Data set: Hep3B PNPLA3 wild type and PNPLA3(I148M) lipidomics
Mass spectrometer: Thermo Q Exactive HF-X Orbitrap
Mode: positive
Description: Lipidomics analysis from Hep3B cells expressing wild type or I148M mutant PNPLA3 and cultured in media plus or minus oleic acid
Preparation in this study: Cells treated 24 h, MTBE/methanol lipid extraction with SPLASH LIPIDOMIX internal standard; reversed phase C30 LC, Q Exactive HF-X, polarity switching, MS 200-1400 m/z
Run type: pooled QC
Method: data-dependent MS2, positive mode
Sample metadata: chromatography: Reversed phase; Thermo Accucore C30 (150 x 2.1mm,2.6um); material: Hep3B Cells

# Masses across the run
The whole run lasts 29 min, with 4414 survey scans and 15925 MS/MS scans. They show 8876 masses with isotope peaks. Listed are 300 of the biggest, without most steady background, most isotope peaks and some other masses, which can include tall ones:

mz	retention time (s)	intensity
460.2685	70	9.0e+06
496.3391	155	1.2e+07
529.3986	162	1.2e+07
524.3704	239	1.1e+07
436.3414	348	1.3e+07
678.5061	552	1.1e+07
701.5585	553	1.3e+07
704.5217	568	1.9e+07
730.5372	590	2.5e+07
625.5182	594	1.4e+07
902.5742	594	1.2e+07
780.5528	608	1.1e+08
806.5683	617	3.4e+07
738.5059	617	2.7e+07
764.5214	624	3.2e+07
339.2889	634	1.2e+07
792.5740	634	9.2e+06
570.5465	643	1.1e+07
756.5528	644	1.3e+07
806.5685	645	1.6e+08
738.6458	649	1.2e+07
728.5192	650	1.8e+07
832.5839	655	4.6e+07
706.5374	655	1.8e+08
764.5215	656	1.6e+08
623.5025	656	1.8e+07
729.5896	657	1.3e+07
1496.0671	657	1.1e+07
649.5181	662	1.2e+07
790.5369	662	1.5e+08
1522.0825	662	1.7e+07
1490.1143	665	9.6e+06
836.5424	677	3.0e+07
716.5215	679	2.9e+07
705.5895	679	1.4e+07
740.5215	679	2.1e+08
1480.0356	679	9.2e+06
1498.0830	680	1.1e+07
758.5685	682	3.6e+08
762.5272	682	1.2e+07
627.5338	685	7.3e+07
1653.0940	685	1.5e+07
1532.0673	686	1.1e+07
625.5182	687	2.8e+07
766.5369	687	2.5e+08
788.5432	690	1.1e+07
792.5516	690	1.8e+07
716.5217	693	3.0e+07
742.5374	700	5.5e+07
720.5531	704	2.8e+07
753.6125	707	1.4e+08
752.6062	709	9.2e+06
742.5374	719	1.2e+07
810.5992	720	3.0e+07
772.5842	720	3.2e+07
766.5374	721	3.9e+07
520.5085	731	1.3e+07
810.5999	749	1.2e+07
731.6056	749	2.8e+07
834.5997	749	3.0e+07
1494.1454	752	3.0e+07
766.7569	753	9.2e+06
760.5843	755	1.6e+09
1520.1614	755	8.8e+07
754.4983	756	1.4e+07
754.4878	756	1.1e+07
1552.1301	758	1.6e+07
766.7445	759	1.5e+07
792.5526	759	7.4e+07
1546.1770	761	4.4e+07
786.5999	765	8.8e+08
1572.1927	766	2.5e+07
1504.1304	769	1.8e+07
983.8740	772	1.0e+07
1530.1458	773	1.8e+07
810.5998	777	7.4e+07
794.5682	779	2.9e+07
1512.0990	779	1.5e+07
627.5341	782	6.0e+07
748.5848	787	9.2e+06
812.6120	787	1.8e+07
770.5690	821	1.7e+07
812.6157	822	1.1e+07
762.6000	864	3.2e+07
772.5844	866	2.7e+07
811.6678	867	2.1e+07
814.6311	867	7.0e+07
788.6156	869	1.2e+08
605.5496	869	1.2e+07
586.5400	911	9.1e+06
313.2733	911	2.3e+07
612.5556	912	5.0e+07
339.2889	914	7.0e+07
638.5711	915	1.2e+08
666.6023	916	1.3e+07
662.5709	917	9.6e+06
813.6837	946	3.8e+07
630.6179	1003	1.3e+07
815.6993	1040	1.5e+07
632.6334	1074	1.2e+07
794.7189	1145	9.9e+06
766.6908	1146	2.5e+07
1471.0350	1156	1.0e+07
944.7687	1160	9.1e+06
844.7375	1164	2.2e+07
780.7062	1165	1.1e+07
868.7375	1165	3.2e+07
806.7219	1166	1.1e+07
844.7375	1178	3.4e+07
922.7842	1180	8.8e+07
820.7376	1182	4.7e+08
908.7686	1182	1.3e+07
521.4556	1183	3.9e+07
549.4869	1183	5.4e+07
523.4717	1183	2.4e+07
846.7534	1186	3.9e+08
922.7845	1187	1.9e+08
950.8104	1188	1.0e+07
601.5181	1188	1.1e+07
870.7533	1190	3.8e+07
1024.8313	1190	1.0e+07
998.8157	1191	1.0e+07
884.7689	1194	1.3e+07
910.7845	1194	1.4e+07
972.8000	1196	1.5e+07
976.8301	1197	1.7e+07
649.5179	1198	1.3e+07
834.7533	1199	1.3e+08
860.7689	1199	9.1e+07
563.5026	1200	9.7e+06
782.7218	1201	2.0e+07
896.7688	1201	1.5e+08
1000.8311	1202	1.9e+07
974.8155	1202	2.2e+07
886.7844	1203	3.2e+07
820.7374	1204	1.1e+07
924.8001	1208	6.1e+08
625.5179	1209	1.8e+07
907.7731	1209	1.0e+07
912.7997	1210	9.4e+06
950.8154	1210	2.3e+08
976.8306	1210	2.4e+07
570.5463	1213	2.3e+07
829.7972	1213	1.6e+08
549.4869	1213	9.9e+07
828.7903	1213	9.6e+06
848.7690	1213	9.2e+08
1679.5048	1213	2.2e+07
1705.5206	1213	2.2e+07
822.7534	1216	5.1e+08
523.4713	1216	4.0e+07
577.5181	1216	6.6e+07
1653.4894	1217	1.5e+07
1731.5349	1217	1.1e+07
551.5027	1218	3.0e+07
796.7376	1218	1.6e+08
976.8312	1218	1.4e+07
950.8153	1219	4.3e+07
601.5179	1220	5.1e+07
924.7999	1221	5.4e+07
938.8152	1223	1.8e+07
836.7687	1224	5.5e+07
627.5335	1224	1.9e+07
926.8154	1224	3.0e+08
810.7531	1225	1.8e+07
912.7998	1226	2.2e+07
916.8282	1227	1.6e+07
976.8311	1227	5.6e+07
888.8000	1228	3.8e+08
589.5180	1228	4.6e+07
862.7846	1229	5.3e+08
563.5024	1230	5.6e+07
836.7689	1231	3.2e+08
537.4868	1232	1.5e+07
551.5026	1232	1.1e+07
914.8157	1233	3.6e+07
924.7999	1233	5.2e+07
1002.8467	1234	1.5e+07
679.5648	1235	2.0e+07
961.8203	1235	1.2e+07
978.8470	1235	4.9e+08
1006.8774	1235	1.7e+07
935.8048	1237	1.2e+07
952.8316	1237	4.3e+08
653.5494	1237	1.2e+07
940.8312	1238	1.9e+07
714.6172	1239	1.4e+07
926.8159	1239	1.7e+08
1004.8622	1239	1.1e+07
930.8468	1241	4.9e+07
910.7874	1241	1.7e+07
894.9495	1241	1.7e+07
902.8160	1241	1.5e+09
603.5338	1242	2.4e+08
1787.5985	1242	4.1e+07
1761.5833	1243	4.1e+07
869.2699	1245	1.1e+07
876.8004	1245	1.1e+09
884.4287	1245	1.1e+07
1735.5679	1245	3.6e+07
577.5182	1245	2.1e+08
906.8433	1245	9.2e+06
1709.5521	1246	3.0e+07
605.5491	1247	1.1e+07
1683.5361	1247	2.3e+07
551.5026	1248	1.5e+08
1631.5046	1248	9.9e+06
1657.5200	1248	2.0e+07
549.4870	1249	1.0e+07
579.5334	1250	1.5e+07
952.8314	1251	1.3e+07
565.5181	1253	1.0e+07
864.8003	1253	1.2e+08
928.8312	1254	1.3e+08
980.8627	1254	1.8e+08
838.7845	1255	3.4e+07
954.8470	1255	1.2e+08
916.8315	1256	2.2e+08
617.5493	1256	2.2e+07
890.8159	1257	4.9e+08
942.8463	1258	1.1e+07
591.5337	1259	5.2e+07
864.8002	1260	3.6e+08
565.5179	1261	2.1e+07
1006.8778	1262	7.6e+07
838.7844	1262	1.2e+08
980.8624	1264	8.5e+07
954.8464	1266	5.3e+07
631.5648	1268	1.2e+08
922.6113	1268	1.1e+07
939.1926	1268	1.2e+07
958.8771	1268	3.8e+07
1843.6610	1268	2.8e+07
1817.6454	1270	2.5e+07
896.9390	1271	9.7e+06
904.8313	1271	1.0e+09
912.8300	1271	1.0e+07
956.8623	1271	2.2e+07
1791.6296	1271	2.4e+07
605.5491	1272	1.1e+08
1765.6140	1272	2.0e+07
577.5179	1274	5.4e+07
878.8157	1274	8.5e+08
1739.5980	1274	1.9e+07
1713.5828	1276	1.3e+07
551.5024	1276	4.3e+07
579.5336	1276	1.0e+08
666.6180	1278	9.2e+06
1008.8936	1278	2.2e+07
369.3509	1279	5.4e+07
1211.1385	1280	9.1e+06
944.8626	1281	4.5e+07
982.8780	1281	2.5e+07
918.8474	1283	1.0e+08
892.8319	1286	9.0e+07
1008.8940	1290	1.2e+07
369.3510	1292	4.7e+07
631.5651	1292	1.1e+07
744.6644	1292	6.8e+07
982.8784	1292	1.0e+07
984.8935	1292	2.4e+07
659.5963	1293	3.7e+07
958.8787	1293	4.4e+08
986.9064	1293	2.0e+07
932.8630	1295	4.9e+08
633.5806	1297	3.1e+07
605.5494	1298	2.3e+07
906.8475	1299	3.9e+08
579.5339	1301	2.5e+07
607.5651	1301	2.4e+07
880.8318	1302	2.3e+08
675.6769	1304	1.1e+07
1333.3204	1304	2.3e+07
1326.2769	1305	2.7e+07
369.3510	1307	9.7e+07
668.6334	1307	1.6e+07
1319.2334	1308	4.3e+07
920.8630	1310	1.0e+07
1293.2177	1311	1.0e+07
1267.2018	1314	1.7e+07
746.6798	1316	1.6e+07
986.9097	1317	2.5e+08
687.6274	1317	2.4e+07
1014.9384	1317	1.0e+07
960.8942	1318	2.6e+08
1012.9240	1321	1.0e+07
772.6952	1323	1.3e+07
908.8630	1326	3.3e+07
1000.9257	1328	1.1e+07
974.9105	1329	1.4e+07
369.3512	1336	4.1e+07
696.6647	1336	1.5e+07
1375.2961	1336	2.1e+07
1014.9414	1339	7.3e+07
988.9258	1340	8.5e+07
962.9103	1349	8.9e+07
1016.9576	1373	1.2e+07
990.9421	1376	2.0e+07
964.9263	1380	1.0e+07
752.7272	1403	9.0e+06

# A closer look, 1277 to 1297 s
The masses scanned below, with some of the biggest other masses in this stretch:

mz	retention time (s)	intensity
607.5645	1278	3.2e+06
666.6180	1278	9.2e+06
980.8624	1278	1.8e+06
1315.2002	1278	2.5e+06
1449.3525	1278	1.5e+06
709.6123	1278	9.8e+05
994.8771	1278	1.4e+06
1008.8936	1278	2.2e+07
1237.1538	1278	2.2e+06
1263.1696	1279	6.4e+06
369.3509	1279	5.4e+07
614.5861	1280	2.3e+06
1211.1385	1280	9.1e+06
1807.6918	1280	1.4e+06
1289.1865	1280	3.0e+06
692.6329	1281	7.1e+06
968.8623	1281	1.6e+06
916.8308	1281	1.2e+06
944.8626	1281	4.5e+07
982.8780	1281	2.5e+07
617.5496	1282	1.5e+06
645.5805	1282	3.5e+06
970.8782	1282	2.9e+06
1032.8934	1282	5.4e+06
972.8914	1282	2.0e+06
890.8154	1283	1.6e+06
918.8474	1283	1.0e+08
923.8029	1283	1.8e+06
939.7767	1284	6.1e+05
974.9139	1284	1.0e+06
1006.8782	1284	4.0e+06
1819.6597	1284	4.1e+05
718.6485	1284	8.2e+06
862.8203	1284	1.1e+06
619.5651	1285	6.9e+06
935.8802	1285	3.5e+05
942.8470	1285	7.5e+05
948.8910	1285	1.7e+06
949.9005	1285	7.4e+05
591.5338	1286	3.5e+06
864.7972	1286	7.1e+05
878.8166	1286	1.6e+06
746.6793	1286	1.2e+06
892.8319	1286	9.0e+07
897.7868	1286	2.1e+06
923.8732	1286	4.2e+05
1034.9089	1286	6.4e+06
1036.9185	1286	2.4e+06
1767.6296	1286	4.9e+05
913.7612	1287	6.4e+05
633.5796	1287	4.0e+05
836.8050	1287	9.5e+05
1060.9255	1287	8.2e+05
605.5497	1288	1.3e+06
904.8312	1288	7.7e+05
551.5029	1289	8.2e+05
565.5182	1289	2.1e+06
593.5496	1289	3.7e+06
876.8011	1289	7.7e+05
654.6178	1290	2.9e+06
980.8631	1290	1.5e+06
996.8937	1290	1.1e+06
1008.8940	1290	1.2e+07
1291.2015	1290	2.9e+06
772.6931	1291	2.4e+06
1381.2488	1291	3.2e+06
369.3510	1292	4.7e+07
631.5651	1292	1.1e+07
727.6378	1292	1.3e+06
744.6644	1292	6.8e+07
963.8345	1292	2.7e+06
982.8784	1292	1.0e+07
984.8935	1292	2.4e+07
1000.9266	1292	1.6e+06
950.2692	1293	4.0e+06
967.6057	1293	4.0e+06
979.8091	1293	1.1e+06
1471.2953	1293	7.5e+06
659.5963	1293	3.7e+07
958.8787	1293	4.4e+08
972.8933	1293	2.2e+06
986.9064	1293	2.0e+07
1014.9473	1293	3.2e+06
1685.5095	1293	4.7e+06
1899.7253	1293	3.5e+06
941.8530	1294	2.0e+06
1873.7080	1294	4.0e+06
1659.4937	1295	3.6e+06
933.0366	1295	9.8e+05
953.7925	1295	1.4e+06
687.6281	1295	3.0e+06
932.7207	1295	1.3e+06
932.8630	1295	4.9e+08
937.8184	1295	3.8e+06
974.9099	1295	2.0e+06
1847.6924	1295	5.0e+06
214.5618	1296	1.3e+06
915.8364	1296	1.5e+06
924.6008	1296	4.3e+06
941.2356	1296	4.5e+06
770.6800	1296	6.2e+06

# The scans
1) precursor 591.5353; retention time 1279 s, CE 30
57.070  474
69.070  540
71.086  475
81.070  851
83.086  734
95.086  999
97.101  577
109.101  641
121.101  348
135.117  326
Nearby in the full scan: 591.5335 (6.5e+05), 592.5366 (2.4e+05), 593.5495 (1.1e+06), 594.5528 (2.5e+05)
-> Composition C38H71O4+; not identified further. Estimated probability 1.00. Class: Glycerolipids.
Peak formulas, by exact mass: 57.070 C4H9+ | 69.070 C5H9+ | 71.086 C5H11+ | 81.070 C6H9+ | 83.086 C6H11+ | 95.086 C7H11+ | 97.101 C7H13+ | 109.101 C8H13+ | 121.101 C9H13+ | 135.117 C10H15+

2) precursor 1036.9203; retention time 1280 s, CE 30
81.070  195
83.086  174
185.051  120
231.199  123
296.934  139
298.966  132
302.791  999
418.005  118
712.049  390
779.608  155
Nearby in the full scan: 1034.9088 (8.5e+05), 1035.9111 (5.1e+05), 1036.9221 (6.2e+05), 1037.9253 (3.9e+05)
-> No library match. No formula scored well.

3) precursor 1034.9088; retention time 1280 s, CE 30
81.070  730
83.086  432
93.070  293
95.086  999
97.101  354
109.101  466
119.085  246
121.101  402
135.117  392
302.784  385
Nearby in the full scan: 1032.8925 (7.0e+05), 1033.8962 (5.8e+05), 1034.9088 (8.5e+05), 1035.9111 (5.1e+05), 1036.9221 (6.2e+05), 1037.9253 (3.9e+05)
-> Best ion formula, uncertain: C67H120NO6+.
Peak formulas, by exact mass: 81.070 C6H9+ | 83.086 C6H11+ | 93.070 C7H9+ | 95.086 C7H11+ | 97.101 C7H13+ | 109.101 C8H13+ | 119.085 C9H11+ | 121.101 C9H13+ | 135.117 C10H15+

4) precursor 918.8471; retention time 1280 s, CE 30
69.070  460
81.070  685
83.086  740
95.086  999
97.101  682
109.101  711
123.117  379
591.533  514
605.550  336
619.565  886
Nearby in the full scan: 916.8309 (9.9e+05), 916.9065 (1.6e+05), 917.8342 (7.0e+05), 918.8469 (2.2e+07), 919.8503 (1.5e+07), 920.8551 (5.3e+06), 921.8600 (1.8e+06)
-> triacylglycerol; TG 55:2; C58H108O6; [M+NH4]+.
Peak formulas, by exact mass: 69.070 C5H9+ | 81.070 C6H9+ | 83.086 C6H11+ | 95.086 C7H11+ | 97.101 C7H13+ | 109.101 C8H13+ | 123.117 C9H15+ | 605.550 C39H73O4+

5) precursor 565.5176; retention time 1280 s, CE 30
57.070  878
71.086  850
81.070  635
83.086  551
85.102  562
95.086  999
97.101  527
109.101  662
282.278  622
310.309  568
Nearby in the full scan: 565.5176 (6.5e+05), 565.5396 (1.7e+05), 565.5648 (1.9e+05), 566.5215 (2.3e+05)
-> Best ion formula, uncertain: C36H69O4+.
Peak formulas, by exact mass: 57.070 C4H9+ | 71.086 C5H11+ | 81.070 C6H9+ | 83.086 C6H11+ | 85.102 C6H13+ | 95.086 C7H11+ | 97.101 C7H13+ | 109.101 C8H13+

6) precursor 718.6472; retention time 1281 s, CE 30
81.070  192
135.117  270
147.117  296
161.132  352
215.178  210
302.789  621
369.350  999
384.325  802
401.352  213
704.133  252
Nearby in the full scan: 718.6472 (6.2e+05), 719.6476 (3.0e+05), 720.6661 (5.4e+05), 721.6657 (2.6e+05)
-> Best ion formula, uncertain: C49H84NO2+.

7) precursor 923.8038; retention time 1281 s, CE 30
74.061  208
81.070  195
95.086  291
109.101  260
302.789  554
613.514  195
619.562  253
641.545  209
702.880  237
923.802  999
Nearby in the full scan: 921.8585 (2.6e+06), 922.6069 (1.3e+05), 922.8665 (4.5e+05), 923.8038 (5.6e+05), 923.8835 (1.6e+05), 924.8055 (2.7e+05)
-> Comes out with scan 4, and together they fit one molecule, C58H108O6, as [M+NH4]+ there and [M+Na]+ here. That would make the ion C58H108NaO6+.

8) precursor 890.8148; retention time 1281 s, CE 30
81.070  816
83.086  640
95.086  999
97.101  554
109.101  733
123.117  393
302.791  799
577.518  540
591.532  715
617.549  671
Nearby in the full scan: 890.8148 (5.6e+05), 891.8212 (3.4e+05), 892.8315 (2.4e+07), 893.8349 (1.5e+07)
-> Composition C56H108NO6+; not identified further. Estimated probability 0.96. Class: Glycerolipids.
Peak formulas, by exact mass: 81.070 C6H9+ | 83.086 C6H11+ | 95.086 C7H11+ | 97.101 C7H13+ | 109.101 C8H13+ | 123.117 C9H15+

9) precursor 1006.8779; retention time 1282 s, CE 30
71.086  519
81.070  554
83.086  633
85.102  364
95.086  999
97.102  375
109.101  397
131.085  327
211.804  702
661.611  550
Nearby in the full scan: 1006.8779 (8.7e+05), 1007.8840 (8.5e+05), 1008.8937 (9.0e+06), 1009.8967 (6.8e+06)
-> Ion C65H116NO6+, likely [M+NH4]+ of C65H112O6; structure open. Estimated probability 0.88. Class: Glycerolipids.
Peak formulas, by exact mass: 71.086 C5H11+ | 81.070 C6H9+ | 83.086 C6H11+ | 85.102 C6H13+ | 95.086 C7H11+ | 97.102 C7H13+ | 109.101 C8H13+ | 131.085 C10H11+

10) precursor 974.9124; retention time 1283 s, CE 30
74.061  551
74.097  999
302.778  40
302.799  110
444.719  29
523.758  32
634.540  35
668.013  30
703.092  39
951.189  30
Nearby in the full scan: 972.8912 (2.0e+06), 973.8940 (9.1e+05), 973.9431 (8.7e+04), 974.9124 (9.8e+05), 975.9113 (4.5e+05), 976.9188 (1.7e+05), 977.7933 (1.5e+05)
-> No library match. No formula scored well.

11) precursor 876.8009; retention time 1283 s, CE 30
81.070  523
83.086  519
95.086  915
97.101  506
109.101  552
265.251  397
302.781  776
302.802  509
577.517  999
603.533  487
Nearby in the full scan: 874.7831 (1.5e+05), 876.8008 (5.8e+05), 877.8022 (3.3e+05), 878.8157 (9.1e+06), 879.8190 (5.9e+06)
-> Composition C55H106NO6+; not identified further.

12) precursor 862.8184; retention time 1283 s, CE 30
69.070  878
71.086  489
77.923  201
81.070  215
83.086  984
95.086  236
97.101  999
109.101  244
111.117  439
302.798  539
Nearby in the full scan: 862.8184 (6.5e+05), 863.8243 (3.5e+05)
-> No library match. No formula scored well.

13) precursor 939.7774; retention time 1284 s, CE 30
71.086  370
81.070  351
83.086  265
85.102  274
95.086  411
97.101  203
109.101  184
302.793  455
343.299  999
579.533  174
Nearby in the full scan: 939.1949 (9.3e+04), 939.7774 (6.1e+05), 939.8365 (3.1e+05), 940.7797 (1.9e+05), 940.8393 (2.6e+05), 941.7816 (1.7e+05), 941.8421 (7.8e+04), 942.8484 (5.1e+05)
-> Appears at about the same time as scan 4, and together they fit one molecule, C58H108O6, as [M+NH4]+ there and [M+K]+ here. The ion is then C58H108KO6+.
Peak formulas, by exact mass: 71.086 C5H11+ | 81.070 C6H9+ | 83.086 C6H11+ | 85.102 C6H13+ | 95.086 C7H11+ | 97.101 C7H13+ | 109.101 C8H13+

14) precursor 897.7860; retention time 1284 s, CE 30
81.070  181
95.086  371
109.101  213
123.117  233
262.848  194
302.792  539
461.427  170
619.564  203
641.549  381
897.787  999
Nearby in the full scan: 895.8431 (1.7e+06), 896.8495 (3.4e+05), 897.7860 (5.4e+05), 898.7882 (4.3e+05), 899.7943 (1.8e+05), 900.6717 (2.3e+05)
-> Best ion formula, uncertain: C56H106NaO6+. Estimated probability 0.89. Class: Glycerolipids. This ion alone may not settle the call.
Peak formulas, by exact mass: 81.070 C6H9+ | 95.086 C7H11+ | 109.101 C8H13+ | 123.117 C9H15+ | 619.564 C38H76NaO4+ | 641.549 C40H74NaO4+ | 897.787 C56H106NaO6+ precursor

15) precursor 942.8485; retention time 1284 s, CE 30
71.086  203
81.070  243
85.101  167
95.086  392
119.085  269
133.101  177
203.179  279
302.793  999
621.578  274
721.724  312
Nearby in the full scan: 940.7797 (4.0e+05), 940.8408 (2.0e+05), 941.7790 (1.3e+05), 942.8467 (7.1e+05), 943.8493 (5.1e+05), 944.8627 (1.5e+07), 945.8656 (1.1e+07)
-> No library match. No formula scored well.

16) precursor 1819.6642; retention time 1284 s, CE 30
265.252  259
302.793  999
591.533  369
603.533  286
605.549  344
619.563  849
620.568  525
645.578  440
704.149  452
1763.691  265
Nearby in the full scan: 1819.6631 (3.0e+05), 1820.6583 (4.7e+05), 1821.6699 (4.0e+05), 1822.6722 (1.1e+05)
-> Best ion formula, uncertain: C116H220NO12+. This ion alone may not settle the call. Some main peaks are unassigned, so the spectrum may be mixed.

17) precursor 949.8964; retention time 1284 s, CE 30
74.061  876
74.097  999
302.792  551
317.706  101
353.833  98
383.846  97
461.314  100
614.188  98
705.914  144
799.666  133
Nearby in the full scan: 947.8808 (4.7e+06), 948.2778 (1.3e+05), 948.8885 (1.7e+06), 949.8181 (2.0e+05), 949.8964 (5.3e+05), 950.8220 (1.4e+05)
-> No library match. No formula scored well.

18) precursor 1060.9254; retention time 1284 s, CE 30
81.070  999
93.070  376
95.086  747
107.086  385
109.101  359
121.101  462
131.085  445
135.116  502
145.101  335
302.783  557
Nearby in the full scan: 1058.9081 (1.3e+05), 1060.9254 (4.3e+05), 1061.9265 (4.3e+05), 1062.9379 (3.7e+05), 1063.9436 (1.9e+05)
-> Best ion formula, uncertain: C69H122NO6+. Estimated probability 0.84. Class: Glycerolipids.
Peak formulas, by exact mass: 81.070 C6H9+ | 93.070 C7H9+ | 95.086 C7H11+ | 107.086 C8H11+ | 109.101 C8H13+ | 121.101 C9H13+ | 131.085 C10H11+ | 135.116 C10H15+ | 145.101 C11H13+

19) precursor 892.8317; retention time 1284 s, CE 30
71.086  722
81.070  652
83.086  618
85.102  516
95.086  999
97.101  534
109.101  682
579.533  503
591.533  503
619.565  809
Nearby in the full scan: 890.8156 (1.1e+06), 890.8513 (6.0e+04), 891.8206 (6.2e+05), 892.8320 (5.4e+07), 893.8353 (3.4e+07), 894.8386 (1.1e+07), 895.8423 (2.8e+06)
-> Appears at about the same time as scan 14, and together they fit one molecule, C56H106O6, as [M+Na]+ there and [M+NH4]+ here. [M+NH4]+ of TG 53:1, C56H106O6 (rule-based lipid annotation).
Peak formulas, by exact mass: 71.086 C5H11+ | 81.070 C6H9+ | 83.086 C6H11+ | 85.102 C6H13+ | 95.086 C7H11+ | 97.101 C7H13+ | 109.101 C8H13+

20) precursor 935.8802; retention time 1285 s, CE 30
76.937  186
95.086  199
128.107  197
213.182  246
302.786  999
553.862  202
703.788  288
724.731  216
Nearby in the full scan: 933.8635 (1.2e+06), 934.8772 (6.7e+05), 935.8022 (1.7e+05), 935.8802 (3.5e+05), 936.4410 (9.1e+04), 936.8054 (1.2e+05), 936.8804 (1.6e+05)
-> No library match. No formula scored well.

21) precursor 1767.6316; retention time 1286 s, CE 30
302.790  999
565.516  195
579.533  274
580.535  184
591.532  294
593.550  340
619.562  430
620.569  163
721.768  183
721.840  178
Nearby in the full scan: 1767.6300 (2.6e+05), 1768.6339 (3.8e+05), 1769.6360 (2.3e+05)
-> Elutes with scan 14, and the two masses fit one molecule, C56H106O6, as [M+Na]+ there and [2M+NH4]+ here. That would make the ion C112H216NO12+.

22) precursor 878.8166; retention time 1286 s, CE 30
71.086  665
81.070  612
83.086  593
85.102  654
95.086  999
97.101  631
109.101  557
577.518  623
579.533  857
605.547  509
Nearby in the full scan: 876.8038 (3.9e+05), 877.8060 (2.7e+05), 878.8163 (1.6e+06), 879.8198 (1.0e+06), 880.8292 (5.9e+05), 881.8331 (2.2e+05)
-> Level 3: TG 52:1 | C55H104O6 | [M+NH4]+.
Peak formulas, by exact mass: 71.086 C5H11+ | 81.070 C6H9+ | 83.086 C6H11+ | 85.102 C6H13+ | 95.086 C7H11+ | 97.101 C7H13+ | 109.101 C8H13+

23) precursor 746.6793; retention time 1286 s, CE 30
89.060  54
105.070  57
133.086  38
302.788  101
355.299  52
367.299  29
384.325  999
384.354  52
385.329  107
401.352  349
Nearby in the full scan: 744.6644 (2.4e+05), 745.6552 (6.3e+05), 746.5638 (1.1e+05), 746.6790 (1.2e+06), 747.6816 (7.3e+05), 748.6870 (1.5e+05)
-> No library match. No formula scored well.

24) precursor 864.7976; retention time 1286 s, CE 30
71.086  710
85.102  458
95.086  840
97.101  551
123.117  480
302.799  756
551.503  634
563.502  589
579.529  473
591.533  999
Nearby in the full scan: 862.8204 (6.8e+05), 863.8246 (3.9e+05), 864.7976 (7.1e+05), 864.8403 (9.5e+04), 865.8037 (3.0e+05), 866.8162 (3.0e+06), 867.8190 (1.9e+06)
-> Composition C54H106NO6+; not identified further. Estimated probability 0.92. Class: Glycerolipids.
Peak formulas, by exact mass: 71.086 C5H11+ | 85.102 C6H13+ | 95.086 C7H11+ | 97.101 C7H13+ | 123.117 C9H15+

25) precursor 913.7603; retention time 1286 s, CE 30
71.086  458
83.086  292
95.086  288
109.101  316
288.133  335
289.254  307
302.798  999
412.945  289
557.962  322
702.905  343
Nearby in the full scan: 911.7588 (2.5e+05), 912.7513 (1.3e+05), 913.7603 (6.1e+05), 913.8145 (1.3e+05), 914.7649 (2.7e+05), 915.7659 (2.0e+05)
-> Comes out with scan 19, and together they fit one molecule, C56H106O6, as [M+NH4]+ there and [M+K]+ here. That would make the ion C56H106KO6+.

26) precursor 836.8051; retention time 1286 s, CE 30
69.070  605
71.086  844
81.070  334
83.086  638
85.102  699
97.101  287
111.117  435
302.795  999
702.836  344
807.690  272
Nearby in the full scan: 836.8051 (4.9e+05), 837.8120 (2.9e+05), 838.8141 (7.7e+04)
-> Best ion formula, uncertain: C53H106NO5+. Estimated probability 0.57.
Peak formulas, by exact mass: 69.070 C5H9+ | 71.086 C5H11+ | 81.070 C6H9+ | 83.086 C6H11+ | 85.102 C6H13+ | 97.101 C7H13+ | 111.117 C8H15+

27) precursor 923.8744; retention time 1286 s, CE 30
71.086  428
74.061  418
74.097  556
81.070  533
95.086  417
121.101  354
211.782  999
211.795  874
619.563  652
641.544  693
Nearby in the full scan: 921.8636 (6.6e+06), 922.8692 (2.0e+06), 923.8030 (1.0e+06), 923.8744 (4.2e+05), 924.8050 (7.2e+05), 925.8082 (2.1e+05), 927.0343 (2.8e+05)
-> Best ion formula, uncertain: C57H115N2O6+. This ion alone may not settle the call. Estimated probability 0.72. The spectrum may be mixed.
Peak formulas, by exact mass: 71.086 C5H11+ | 74.061 C3H8NO+ | 74.097 C4H12N+ | 81.070 C6H9+ | 95.086 C7H11+ | 121.101 C9H13+ | 619.563 C35H75N2O6+

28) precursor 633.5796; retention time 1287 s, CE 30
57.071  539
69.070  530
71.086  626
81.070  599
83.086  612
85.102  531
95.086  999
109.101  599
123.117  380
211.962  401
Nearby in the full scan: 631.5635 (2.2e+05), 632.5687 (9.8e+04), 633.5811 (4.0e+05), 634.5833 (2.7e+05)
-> Best ion formula, uncertain: C41H77O4+. Estimated probability 0.81. Class: Glycerolipids.
Peak formulas, by exact mass: 57.071 C4H9+ | 69.070 C5H9+ | 71.086 C5H11+ | 81.070 C6H9+ | 83.086 C6H11+ | 85.102 C6H13+ | 95.086 C7H11+ | 109.101 C8H13+ | 123.117 C9H15+

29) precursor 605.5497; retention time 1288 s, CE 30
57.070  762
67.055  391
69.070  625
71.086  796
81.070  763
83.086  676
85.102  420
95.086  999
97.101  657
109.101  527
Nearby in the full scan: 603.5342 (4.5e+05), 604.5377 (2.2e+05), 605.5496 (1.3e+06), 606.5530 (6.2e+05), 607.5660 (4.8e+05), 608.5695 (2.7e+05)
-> Composition C39H73O4+; not identified further. Estimated probability 1.00. Class: Glycerolipids.
Peak formulas, by exact mass: 57.070 C4H9+ | 67.055 C5H7+ | 69.070 C5H9+ | 71.086 C5H11+ | 81.070 C6H9+ | 83.086 C6H11+ | 85.102 C6H13+ | 95.086 C7H11+ | 97.101 C7H13+ | 109.101 C8H13+

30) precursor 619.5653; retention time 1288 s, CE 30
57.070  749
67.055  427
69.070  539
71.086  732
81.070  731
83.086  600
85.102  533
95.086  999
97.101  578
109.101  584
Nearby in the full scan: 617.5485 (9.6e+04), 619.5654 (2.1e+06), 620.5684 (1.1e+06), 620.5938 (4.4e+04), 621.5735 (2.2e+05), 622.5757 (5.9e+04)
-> Composition C40H75O4+; not identified further. Estimated probability 0.96. Class: Glycerolipids.
Peak formulas, by exact mass: 57.070 C4H9+ | 67.055 C5H7+ | 69.070 C5H9+ | 71.086 C5H11+ | 81.070 C6H9+ | 83.086 C6H11+ | 85.102 C6H13+ | 95.086 C7H11+ | 97.101 C7H13+ | 109.101 C8H13+

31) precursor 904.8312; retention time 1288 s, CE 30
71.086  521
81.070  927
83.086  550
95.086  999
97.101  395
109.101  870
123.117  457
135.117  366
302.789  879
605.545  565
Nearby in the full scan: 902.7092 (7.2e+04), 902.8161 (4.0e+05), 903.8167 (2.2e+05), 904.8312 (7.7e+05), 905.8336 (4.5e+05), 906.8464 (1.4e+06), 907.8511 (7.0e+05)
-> Ion C57H110NO6+, likely [M+NH4]+ of C57H106O6; structure open. Estimated probability 0.94. Class: Glycerolipids.
Peak formulas, by exact mass: 71.086 C5H11+ | 81.070 C6H9+ | 83.086 C6H11+ | 95.086 C7H11+ | 97.101 C7H13+ | 109.101 C8H13+ | 123.117 C9H15+ | 135.117 C10H15+

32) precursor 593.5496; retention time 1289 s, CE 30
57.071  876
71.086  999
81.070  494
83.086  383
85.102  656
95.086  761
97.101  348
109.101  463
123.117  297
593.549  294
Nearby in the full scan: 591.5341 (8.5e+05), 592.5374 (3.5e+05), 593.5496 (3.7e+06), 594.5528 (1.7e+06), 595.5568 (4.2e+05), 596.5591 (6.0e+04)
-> Best ion formula, uncertain: C38H73O4+. Estimated probability 0.82. Class: Glycerolipids.
Peak formulas, by exact mass: 57.071 C4H9+ | 71.086 C5H11+ | 81.070 C6H9+ | 83.086 C6H11+ | 85.102 C6H13+ | 95.086 C7H11+ | 97.101 C7H13+ | 109.101 C8H13+ | 123.117 C9H15+ | 593.549 C38H73O4+ precursor

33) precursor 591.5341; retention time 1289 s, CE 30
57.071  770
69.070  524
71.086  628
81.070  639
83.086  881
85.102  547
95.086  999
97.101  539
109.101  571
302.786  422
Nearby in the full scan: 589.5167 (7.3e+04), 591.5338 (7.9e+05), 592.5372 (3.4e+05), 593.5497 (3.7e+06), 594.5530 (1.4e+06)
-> Ion C38H71O4+, likely [M+H-H2O]+ of C38H72O5; structure open. Estimated probability 0.94. Class: Glycerolipids.
Peak formulas, by exact mass: 57.071 C4H9+ | 69.070 C5H9+ | 71.086 C5H11+ | 81.070 C6H9+ | 83.086 C6H11+ | 85.102 C6H13+ | 95.086 C7H11+ | 97.101 C7H13+ | 109.101 C8H13+

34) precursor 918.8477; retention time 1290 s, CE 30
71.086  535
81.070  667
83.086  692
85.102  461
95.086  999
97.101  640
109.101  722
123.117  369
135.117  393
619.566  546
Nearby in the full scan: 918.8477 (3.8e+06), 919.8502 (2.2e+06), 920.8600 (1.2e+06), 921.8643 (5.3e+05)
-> triacylglycerol; TG 55:2; C58H108O6; [M+NH4]+.
Peak formulas, by exact mass: 71.086 C5H11+ | 81.070 C6H9+ | 83.086 C6H11+ | 85.102 C6H13+ | 95.086 C7H11+ | 97.101 C7H13+ | 109.101 C8H13+ | 123.117 C9H15+ | 135.117 C10H15+ | 619.566 C40H75O4+

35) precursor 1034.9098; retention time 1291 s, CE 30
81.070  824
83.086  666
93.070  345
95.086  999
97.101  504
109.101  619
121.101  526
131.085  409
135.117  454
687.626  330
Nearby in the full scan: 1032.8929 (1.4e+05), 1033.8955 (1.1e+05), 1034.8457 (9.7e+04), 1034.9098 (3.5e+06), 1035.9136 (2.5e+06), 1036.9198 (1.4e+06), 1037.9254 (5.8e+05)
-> Best ion formula, uncertain: C67H120NO6+.
Peak formulas, by exact mass: 81.070 C6H9+ | 83.086 C6H11+ | 93.070 C7H9+ | 95.086 C7H11+ | 97.101 C7H13+ | 109.101 C8H13+ | 121.101 C9H13+ | 131.085 C10H11+ | 135.117 C10H15+

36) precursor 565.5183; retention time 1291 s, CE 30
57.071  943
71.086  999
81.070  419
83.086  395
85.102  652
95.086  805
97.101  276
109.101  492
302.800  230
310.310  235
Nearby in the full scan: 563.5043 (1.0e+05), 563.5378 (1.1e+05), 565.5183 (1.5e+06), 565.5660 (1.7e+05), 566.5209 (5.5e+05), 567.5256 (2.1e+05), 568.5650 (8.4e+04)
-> Composition C36H69O4+; not identified further. Estimated probability 0.93. Class: Glycerolipids.
Peak formulas, by exact mass: 57.071 C4H9+ | 71.086 C5H11+ | 81.070 C6H9+ | 83.086 C6H11+ | 85.102 C6H13+ | 95.086 C7H11+ | 97.101 C7H13+ | 109.101 C8H13+

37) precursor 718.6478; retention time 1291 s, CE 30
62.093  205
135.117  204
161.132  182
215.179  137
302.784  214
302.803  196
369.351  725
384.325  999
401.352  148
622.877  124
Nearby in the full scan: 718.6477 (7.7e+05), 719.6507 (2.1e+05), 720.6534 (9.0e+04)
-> Lipid: CE 22:4 (C49H80O2, [M+NH4]+).
Peak formulas, by exact mass: 135.117 C10H15+ | 161.132 C12H17+

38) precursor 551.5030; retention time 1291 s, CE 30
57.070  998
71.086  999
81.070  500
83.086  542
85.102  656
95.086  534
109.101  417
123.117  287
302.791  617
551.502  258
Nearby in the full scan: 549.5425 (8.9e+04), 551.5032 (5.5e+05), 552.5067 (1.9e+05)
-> Best ion formula, uncertain: C35H67O4+.
Peak formulas, by exact mass: 57.070 C4H9+ | 71.086 C5H11+ | 81.070 C6H9+ | 83.086 C6H11+ | 85.102 C6H13+ | 95.086 C7H11+ | 109.101 C8H13+ | 123.117 C9H15+ | 551.502 C35H67O4+ precursor

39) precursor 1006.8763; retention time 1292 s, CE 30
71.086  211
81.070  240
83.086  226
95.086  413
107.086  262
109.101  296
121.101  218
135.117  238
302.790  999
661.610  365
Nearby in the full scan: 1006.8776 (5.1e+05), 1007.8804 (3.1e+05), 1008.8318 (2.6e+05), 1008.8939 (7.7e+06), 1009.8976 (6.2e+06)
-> Best ion formula, uncertain: C65H116NO6+. A better scan would help confirm this.

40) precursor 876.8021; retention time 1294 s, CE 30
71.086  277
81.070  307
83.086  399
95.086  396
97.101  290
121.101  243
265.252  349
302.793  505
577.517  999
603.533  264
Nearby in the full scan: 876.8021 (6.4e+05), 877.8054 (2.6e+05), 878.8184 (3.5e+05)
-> [M+NH4]+ of TG 52:2, C55H102O6 (rule-based lipid annotation). Sum composition; the individual chains are not resolved.
Peak formulas, by exact mass: 71.086 C5H11+ | 81.070 C6H9+ | 83.086 C6H11+ | 95.086 C7H11+ | 97.101 C7H13+ | 121.101 C9H13+

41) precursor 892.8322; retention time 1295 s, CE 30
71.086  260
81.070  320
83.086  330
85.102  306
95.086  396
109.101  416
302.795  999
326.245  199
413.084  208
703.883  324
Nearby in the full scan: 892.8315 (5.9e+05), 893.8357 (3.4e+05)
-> Appears at about the same time as scan 14, and together they fit one molecule, C56H106O6, as [M+Na]+ there and [M+NH4]+ here. So this ion is probably C56H110NO6+.

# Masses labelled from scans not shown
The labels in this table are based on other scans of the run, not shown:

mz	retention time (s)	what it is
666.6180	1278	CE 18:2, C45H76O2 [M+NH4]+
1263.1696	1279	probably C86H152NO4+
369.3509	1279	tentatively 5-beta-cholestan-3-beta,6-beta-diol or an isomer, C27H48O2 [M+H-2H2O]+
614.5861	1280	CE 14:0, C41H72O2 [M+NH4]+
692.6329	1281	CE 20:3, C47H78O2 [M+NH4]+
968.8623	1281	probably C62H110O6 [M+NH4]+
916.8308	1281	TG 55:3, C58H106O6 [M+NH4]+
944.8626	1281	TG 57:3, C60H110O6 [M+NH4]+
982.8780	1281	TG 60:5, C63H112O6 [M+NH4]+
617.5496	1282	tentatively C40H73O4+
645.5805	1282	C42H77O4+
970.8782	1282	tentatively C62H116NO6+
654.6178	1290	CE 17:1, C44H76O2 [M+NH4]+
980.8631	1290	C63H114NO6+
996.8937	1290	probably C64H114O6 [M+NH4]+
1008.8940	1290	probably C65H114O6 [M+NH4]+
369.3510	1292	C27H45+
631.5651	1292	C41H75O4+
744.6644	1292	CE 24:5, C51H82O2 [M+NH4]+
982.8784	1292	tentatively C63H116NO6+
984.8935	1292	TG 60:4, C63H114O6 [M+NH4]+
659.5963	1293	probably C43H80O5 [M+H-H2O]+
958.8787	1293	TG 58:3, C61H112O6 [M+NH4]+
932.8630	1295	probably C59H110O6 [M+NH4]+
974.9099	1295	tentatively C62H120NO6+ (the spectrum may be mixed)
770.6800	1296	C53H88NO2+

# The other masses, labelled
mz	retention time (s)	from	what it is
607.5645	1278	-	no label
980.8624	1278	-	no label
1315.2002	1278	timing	probably [2M+NH4]+ of the molecule that gives 666.6180 (CE 18:2)
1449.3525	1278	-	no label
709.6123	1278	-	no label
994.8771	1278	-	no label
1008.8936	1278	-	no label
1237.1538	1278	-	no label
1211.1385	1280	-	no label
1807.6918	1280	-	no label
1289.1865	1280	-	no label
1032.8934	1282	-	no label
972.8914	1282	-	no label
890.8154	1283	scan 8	C56H108NO6+
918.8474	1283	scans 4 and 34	TG 55:2, C58H108O6 [M+NH4]+
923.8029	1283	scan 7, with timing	probably [M+Na]+ of the molecule that gives 918.8474 (TG 55:2)
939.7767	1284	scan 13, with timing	probably [M+K]+ of the molecule that gives 918.8474 (TG 55:2)
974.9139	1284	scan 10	no label
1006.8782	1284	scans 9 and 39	probably C65H112O6 [M+NH4]+
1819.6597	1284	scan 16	tentatively C116H220NO12+ (the spectrum may be mixed)
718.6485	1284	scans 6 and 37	CE 22:4, C49H80O2 [M+NH4]+
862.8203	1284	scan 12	no label
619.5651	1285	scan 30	C40H75O4+
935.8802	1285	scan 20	no label
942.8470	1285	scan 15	no label
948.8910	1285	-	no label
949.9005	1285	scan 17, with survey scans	probably an isotope peak of 948.8910
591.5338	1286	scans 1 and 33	probably C38H72O5 [M+H-H2O]+
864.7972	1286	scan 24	C54H106NO6+
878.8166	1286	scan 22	TG 52:1, C55H104O6 [M+NH4]+
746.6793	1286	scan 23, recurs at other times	no label (perhaps background, or a peak's tail)
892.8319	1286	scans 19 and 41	TG 53:1, C56H106O6 [M+NH4]+
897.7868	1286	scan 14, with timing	probably [M+Na]+ of the molecule that gives 892.8319 (TG 53:1)
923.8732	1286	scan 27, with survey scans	probably an isotope peak of 922.8688, and not the ion that its scan alone suggests
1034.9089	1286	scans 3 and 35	tentatively C67H120NO6+
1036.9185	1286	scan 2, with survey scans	probably an isotope peak of 1034.9089
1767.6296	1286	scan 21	tentatively C112H216NO12+ (the spectrum may be mixed)
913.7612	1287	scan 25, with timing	probably [M+K]+ of the molecule that gives 892.8319 (TG 53:1)
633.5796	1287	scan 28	tentatively C41H77O4+
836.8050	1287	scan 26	tentatively C53H106NO5+
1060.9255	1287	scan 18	tentatively C69H122NO6+
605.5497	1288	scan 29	C39H73O4+
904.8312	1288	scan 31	probably C57H106O6 [M+NH4]+
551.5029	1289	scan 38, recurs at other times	tentatively C35H67O4+ (perhaps background, or a peak's tail)
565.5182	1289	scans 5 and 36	tentatively C36H69O4+
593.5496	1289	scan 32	tentatively C38H73O4+
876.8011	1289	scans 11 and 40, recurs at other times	TG 52:2, C55H102O6 [M+NH4]+ (perhaps background, or a peak's tail)
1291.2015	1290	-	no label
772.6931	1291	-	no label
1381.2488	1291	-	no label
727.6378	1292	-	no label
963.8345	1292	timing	probably [M+Na]+ of the molecule that gives 958.8787 (TG 58:3)
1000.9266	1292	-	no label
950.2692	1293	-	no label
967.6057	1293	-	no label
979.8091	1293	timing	probably [M+K]+ of the molecule that gives 958.8787 (TG 58:3)
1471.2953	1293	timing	probably [2M+NH4]+ of the molecule that gives 744.6644 (CE 24:5)
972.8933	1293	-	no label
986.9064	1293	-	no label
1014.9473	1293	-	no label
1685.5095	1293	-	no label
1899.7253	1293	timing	probably [2M+NH4]+ of the molecule that gives 958.8787 (TG 58:3)
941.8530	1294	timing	probably [M+H]+ of the molecule that gives 958.8787 (TG 58:3)
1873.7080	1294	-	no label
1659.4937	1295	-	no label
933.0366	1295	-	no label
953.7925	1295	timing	probably [M+K]+ of the molecule that gives 932.8630 (C59H110O6)
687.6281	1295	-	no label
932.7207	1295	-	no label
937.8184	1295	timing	probably [M+Na]+ of the molecule that gives 932.8630 (C59H110O6)
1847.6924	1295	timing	probably [2M+NH4]+ of the molecule that gives 932.8630 (C59H110O6)
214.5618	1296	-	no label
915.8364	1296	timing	probably [M+H]+ of the molecule that gives 932.8630 (C59H110O6)
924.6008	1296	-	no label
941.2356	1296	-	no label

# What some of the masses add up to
- At 1278 s, 2 masses probably come from one molecule, CE 18:2 (C45H76O2): 666.6180 [M+NH4]+ and 1315.2002 [2M+NH4]+.
- At 1283 s, 3 masses probably come from one molecule, TG 55:2 (C58H108O6): 918.8474 [M+NH4]+, 923.8029 [M+Na]+ and 939.7767 [M+K]+.
- At 1286 s, 3 masses probably come from one molecule, TG 53:1 (C56H106O6): 892.8319 [M+NH4]+, 897.7868 [M+Na]+ and 913.7612 [M+K]+.
- At 1292 s, 2 masses probably come from one molecule, CE 24:5 (C51H82O2): 744.6644 [M+NH4]+ and 1471.2953 [2M+NH4]+.
- At 1293 s, 5 masses probably come from one molecule, TG 58:3 (C61H112O6): 958.8787 [M+NH4]+, 941.8530 [M+H]+, 963.8345 [M+Na]+, 979.8091 [M+K]+ and 1899.7253 [2M+NH4]+.
- At 1295 s, 5 masses probably come from one molecule, C59H110O6: 932.8630 [M+NH4]+, 915.8364 [M+H]+, 937.8184 [M+Na]+, 953.7925 [M+K]+ and 1847.6924 [2M+NH4]+.